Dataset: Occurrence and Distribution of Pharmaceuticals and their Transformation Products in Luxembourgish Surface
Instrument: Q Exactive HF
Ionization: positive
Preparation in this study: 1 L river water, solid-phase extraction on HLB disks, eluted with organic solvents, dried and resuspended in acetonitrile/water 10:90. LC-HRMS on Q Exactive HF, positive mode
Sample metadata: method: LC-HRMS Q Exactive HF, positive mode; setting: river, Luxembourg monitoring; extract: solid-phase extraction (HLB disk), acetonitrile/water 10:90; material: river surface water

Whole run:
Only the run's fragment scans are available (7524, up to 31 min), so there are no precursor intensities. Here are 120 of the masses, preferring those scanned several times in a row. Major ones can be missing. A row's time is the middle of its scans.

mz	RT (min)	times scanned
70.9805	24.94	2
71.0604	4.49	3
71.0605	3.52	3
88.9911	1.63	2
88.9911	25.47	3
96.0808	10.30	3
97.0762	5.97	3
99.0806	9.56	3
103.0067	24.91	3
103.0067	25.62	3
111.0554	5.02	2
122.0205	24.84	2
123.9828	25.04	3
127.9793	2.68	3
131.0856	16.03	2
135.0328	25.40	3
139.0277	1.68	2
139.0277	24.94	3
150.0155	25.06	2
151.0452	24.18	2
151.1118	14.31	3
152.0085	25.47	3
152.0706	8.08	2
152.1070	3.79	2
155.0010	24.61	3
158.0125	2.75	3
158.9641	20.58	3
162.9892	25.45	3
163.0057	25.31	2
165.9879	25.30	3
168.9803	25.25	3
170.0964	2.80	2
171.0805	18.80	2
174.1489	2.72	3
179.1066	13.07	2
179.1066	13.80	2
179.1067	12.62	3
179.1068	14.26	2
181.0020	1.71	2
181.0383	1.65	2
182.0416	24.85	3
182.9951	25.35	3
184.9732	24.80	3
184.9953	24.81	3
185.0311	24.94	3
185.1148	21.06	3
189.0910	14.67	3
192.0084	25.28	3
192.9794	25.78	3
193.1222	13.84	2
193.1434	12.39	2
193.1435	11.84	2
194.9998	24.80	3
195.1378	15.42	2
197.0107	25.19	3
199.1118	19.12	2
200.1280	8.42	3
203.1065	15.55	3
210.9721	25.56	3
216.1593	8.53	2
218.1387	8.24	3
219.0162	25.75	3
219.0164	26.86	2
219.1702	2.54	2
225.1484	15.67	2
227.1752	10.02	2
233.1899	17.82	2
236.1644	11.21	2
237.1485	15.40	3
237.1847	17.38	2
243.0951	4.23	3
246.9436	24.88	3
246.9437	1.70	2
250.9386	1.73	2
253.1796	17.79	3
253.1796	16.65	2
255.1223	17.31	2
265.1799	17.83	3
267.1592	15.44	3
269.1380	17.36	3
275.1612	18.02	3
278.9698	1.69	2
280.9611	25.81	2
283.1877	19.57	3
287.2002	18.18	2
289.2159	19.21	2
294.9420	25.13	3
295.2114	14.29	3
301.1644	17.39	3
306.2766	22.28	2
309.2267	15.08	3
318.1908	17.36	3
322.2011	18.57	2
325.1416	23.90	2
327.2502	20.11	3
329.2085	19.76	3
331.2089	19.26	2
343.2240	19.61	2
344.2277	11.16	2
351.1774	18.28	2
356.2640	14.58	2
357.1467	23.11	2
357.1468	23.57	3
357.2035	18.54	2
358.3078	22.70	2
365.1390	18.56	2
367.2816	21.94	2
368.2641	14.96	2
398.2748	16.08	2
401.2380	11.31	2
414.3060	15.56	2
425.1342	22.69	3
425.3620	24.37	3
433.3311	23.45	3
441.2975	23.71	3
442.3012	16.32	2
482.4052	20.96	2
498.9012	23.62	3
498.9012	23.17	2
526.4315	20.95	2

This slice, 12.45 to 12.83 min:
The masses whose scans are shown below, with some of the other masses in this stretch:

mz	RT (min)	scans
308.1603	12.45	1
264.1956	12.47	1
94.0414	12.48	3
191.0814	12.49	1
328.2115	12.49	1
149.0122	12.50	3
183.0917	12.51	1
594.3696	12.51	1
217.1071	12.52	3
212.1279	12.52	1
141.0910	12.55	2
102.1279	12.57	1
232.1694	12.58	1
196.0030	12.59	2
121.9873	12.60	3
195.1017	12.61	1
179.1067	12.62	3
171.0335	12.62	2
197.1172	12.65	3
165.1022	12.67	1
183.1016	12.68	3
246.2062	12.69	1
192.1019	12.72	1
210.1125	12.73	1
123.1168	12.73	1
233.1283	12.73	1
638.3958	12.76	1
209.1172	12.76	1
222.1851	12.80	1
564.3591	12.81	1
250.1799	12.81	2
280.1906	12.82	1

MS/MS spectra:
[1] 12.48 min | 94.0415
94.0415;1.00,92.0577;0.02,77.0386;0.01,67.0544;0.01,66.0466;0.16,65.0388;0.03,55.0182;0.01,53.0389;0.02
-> Neutral losses: CO to 66.0466. Low-mass fragments fit 65.0388 C5H5+, 53.0389 C4H5+. No formula scored well. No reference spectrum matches.

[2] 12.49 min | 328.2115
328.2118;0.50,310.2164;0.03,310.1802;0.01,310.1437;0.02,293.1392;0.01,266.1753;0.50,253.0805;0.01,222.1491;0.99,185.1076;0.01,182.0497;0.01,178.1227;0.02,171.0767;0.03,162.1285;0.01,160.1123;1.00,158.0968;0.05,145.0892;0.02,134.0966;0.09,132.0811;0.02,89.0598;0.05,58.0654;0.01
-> Ion formula C17H30NO5+; adduct and structure open. (p = 0.99). Likely class: Benzene and substituted derivatives.
Assigned peaks: 328.2118 = precursor; 266.1753 = C15H24NO3+; 222.1491 = C13H20NO2+; 160.1123 = C11H14N+; 158.0968 = C11H12N+; 134.0966 = C9H12N+

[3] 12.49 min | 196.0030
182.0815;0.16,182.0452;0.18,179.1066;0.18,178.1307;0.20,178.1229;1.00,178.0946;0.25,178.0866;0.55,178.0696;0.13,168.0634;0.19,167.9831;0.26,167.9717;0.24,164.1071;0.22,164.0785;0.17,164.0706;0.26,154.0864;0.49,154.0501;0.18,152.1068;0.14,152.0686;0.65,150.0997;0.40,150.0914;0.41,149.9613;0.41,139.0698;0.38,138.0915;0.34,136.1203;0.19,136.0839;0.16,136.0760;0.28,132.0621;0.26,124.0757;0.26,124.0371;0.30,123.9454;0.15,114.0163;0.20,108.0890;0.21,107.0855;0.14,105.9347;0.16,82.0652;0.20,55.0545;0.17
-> Probably not a sample metabolite as such: iron adduct ion, FeC4H12O5+. A better scan would help confirm this. (p = 0.95)

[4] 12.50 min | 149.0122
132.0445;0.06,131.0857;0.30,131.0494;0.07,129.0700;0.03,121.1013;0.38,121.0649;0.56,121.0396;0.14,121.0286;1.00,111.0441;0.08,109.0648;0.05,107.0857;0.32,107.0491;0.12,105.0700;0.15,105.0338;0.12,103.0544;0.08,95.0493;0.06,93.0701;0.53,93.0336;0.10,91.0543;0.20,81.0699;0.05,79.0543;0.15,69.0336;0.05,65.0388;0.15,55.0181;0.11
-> Low-mass fragments fit 69.0336 C4H5O+, 55.0181 C3H3O+. No formula scored well. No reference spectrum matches.

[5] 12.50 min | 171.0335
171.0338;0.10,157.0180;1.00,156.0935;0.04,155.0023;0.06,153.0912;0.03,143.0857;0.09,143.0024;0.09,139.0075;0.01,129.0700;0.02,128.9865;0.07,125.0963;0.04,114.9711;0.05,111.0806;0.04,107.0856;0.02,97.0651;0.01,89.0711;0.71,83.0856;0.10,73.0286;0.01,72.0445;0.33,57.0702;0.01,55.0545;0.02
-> Probably not a sample metabolite as such: calcium adduct ion, CaC7H10NNa+. (p = 0.72)

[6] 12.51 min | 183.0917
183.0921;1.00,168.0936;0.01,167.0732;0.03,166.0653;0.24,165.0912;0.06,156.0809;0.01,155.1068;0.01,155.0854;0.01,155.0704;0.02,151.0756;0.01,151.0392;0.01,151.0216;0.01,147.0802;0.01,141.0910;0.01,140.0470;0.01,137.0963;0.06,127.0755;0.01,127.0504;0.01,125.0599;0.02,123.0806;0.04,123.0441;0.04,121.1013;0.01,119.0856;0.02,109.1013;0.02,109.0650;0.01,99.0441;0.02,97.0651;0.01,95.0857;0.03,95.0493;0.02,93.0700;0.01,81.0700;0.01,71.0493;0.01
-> Ion C12H11N2+, likely [M+H]+ of C12H10N2; structure open. (p = 0.98).
Assigned peaks: 183.0921 = precursor; 167.0732 = C12H9N+•; 166.0653 = C12H8N+

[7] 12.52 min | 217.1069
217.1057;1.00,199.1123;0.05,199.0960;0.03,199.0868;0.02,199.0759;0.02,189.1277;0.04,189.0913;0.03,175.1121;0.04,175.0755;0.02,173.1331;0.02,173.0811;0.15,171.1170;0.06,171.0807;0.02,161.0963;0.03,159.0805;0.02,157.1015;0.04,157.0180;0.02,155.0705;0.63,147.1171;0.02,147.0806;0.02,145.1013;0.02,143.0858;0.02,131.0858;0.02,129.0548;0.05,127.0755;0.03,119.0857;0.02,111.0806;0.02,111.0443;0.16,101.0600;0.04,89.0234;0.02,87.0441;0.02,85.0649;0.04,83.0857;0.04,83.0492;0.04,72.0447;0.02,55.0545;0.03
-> Ranked ion formulas (unconfirmed): C10H17O5+, score 0.85. Top candidate: [M+H]+ of C10H16O5. If C10H17O5+: assigned ions: 199.0960 C10H15O4+, 173.0811 C8H13O4+, 155.0705 C8H11O3+, 129.0548 C6H9O3+, 127.0755 C7H11O2+, 111.0443 C6H7O2+, 101.0600 C5H9O2+, 85.0649 C5H9O+, 83.0857 C6H11+, 83.0492 C5H7O+, 55.0545 C4H7+. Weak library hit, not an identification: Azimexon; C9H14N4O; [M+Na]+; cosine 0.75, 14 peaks.

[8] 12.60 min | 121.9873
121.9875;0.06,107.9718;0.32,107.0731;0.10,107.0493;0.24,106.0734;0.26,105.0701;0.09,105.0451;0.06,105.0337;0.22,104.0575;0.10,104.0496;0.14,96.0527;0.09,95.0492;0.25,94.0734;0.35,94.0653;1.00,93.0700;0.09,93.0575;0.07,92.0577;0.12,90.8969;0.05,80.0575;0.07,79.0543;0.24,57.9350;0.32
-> No formula scored well. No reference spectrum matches.

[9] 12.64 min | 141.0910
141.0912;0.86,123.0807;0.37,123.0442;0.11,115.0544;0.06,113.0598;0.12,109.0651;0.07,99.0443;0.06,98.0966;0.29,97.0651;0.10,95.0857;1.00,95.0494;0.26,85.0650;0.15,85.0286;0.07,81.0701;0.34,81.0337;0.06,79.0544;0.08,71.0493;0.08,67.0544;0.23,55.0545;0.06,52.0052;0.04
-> Ion formula C8H13O2+; adduct and structure open. (p = 1.00).
Assigned peaks: 141.0912 = precursor; 123.0807 = C8H11O+; 113.0598 = C6H9O2+; 109.0651 = C7H9O+; 99.0443 = C5H7O2+; 97.0651 = C6H9O+; 95.0857 = C7H11+; 95.0494 = C6H7O+; 85.0650 = C5H9O+; 85.0286 = C4H5O2+; 81.0701 = C6H9+; 81.0337 = C5H5O+; 79.0544 = C6H7+; 71.0493 = C4H7O+; 67.0544 = C5H7+; 55.0545 = C4H7+

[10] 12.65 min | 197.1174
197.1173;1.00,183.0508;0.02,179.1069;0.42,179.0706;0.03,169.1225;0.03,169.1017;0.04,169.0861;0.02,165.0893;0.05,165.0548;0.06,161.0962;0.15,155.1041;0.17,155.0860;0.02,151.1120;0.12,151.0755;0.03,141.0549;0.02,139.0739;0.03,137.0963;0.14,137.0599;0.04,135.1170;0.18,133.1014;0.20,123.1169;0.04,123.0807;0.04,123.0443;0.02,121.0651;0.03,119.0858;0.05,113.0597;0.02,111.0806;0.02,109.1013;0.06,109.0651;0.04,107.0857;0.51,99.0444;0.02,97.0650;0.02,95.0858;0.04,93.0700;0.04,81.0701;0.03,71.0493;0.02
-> Likely Loliolide, CC1(C)CC(O)CC2(C)OC(=O)C=C12 (C11H16O3, [M+H]+). (p = 0.82). Likely class: Benzofurans.
Ranked candidates for C11H16O3 [M+H]+: Loliolide, CC1(C)CC(O)CC2(C)OC(=O)C=C12, p=0.82; other, p=0.18
Assigned peaks: 197.1173 = precursor; 179.1069 = C11H15O2+; 169.1225 = C10H17O2+; 161.0962 = C11H13O+; 151.1120 = C10H15O+; 151.0755 = C9H11O2+; 137.0963 = C9H13O+; 137.0599 = C8H9O2+; 135.1170 = C10H15+; 133.1014 = C10H13+; 123.1169 = C9H15+; 123.0807 = C8H11O+; 121.0651 = C8H9O+; 119.0858 = C9H11+; 111.0806 = C7H11O+; 109.1013 = C8H13+; 109.0651 = C7H9O+; 107.0857 = C8H11+; 95.0858 = C7H11+; 93.0700 = C7H9+; 81.0701 = C6H9+; 71.0493 = C4H7O+

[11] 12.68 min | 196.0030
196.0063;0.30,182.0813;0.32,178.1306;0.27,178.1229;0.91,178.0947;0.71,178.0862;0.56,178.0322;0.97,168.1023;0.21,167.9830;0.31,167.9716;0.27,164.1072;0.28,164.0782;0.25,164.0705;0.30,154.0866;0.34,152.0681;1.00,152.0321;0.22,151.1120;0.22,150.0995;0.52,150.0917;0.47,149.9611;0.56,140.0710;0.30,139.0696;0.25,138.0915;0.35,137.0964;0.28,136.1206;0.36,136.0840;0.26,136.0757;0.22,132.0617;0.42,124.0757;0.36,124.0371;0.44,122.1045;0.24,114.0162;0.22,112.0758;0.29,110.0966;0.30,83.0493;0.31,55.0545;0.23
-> Probably not a sample metabolite as such: iron adduct ion, FeC4H12O5+. A better scan would help confirm this. (p = 0.95)

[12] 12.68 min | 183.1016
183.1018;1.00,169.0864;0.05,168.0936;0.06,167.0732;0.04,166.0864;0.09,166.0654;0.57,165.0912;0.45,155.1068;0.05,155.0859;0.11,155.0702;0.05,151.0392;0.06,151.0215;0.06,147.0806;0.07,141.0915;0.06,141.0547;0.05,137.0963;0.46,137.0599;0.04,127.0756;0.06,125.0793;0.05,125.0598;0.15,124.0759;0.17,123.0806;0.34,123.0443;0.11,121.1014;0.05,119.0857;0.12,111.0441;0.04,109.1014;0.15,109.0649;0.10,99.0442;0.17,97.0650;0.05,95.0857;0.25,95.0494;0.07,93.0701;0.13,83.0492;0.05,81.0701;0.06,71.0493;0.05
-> Neutral losses: H2O to 165.0912, CH2O2 to 137.0963, C2H4O2 to 123.0806, C2H2O3 to 109.1014. Low-mass fragments fit 141.0915 C8H13O2+, 137.0963 C9H13O+, 127.0756 C7H11O2+, 124.0759 C7H10NO+, 123.0806 C8H11O+, 123.0443 C7H7O2+, 121.1014 C9H13+, 119.0857 C9H11+, 109.1014 C8H13+, 99.0442 C5H7O2+, 97.0650 C6H9O+, 95.0857 C7H11+, 95.0494 C6H7O+, 93.0701 C7H9+, 81.0701 C6H9+, 71.0493 C4H7O+. No formula scored well. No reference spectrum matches.

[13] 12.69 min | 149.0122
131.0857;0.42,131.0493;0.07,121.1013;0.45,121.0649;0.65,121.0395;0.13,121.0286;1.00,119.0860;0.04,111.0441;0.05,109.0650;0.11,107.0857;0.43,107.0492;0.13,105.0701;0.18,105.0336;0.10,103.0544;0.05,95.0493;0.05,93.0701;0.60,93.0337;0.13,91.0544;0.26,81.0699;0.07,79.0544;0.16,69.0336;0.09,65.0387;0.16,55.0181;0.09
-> Low-mass fragments fit 69.0336 C4H5O+, 55.0181 C3H3O+. No formula scored well. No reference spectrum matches.

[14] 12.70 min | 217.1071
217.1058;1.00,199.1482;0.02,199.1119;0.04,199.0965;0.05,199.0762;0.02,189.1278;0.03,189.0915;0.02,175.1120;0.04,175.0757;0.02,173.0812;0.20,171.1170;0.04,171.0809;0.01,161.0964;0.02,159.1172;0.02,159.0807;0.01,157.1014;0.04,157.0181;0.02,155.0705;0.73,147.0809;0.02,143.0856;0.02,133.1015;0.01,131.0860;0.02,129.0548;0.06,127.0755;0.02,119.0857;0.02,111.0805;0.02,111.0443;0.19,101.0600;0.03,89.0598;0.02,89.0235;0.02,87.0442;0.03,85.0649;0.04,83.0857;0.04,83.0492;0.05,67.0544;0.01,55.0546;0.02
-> Ranked ion formulas (unconfirmed): C10H17O5+, score 0.85; C9H14N4NaO+, score 0.15. If C10H17O5+: assigned product ions: 199.0965 C10H15O4+, 173.0812 C8H13O4+, 155.0705 C8H11O3+, 129.0548 C6H9O3+, 111.0443 C6H7O2+, 85.0649 C5H9O+, 83.0857 C6H11+, 83.0492 C5H7O+. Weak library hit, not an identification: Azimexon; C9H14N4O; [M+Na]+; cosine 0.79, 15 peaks.

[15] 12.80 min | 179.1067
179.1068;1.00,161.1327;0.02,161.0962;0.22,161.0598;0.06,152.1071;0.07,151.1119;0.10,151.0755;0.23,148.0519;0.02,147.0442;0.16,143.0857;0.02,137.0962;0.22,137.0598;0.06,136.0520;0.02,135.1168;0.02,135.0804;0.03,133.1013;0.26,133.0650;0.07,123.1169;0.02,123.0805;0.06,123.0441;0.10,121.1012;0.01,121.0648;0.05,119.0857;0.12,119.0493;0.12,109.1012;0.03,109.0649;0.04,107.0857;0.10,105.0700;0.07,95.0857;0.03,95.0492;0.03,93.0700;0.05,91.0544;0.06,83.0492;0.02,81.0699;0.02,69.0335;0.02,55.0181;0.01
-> Ion formula C11H15O2+; adduct and structure open. (p = 1.00).
Assigned peaks: 179.1068 = precursor; 161.0962 = C11H13O+; 151.1119 = C10H15O+; 151.0755 = C9H11O2+; 143.0857 = C11H11+; 137.0962 = C9H13O+; 137.0598 = C8H9O2+; 135.1168 = C10H15+; 135.0804 = C9H11O+; 133.1013 = C10H13+; 133.0650 = C9H9O+; 123.1169 = C9H15+; 123.0805 = C8H11O+; 123.0441 = C7H7O2+; 121.1012 = C9H13+; 121.0648 = C8H9O+; 119.0857 = C9H11+; 119.0493 = C8H7O+; 109.1012 = C8H13+; 109.0649 = C7H9O+; 107.0857 = C8H11+; 105.0700 = C8H9+; 95.0857 = C7H11+; 95.0492 = C6H7O+; 93.0700 = C7H9+; 91.0544 = C7H7+; 83.0492 = C5H7O+; 81.0699 = C6H9+; 69.0335 = C4H5O+; 55.0181 = C3H3O+

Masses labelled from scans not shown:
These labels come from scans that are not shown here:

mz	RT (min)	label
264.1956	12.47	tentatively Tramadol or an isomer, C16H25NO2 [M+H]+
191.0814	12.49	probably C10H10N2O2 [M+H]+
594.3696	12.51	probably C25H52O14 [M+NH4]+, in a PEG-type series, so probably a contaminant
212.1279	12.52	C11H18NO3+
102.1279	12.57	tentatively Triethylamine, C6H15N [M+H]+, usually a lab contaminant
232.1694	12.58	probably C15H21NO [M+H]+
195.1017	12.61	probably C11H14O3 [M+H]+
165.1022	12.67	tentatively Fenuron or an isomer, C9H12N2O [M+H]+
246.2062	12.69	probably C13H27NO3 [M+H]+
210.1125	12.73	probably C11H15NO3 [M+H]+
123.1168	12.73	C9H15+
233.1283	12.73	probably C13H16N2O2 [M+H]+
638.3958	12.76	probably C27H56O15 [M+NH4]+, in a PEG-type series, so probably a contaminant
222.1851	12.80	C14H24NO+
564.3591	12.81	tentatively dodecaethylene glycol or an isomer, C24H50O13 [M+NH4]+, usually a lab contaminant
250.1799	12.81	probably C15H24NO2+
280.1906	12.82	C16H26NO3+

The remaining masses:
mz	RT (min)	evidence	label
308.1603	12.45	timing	probably [M+2Na-H]+ of the molecule that gives 264.1956 (tentatively Tramadol or an isomer)
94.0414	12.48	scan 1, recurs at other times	unknown (perhaps background, or a peak's tail)
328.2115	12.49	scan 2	C17H30NO5+
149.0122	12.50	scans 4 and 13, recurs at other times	unknown (perhaps background, or a peak's tail)
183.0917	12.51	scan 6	probably C12H10N2 [M+H]+
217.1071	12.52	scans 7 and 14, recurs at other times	unknown (perhaps background, or a peak's tail)
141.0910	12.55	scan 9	C8H13O2+
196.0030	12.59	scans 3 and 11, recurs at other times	probably an iron adduct ion (perhaps background, or a peak's tail)
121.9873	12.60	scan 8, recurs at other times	unknown (perhaps background, or a peak's tail)
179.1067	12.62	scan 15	C11H15O2+
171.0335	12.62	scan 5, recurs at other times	probably a calcium adduct ion (perhaps background, or a peak's tail)
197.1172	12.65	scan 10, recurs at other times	likely Loliolide, C11H16O3 [M+H]+ (perhaps background, or a peak's tail)
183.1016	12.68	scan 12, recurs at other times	unknown (perhaps background, or a peak's tail)
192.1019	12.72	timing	probably [M+H-H2O]+ of the molecule that gives 210.1125 (C11H15NO3)
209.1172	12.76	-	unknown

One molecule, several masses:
- At 12.47 min, 2 masses probably come from one molecule, tentatively Tramadol or an isomer (C16H25NO2): 264.1956 [M+H]+ and 308.1603 [M+2Na-H]+.
- At 12.73 min, 2 masses probably come from one molecule, C11H15NO3: 210.1125 [M+H]+ and 192.1019 [M+H-H2O]+.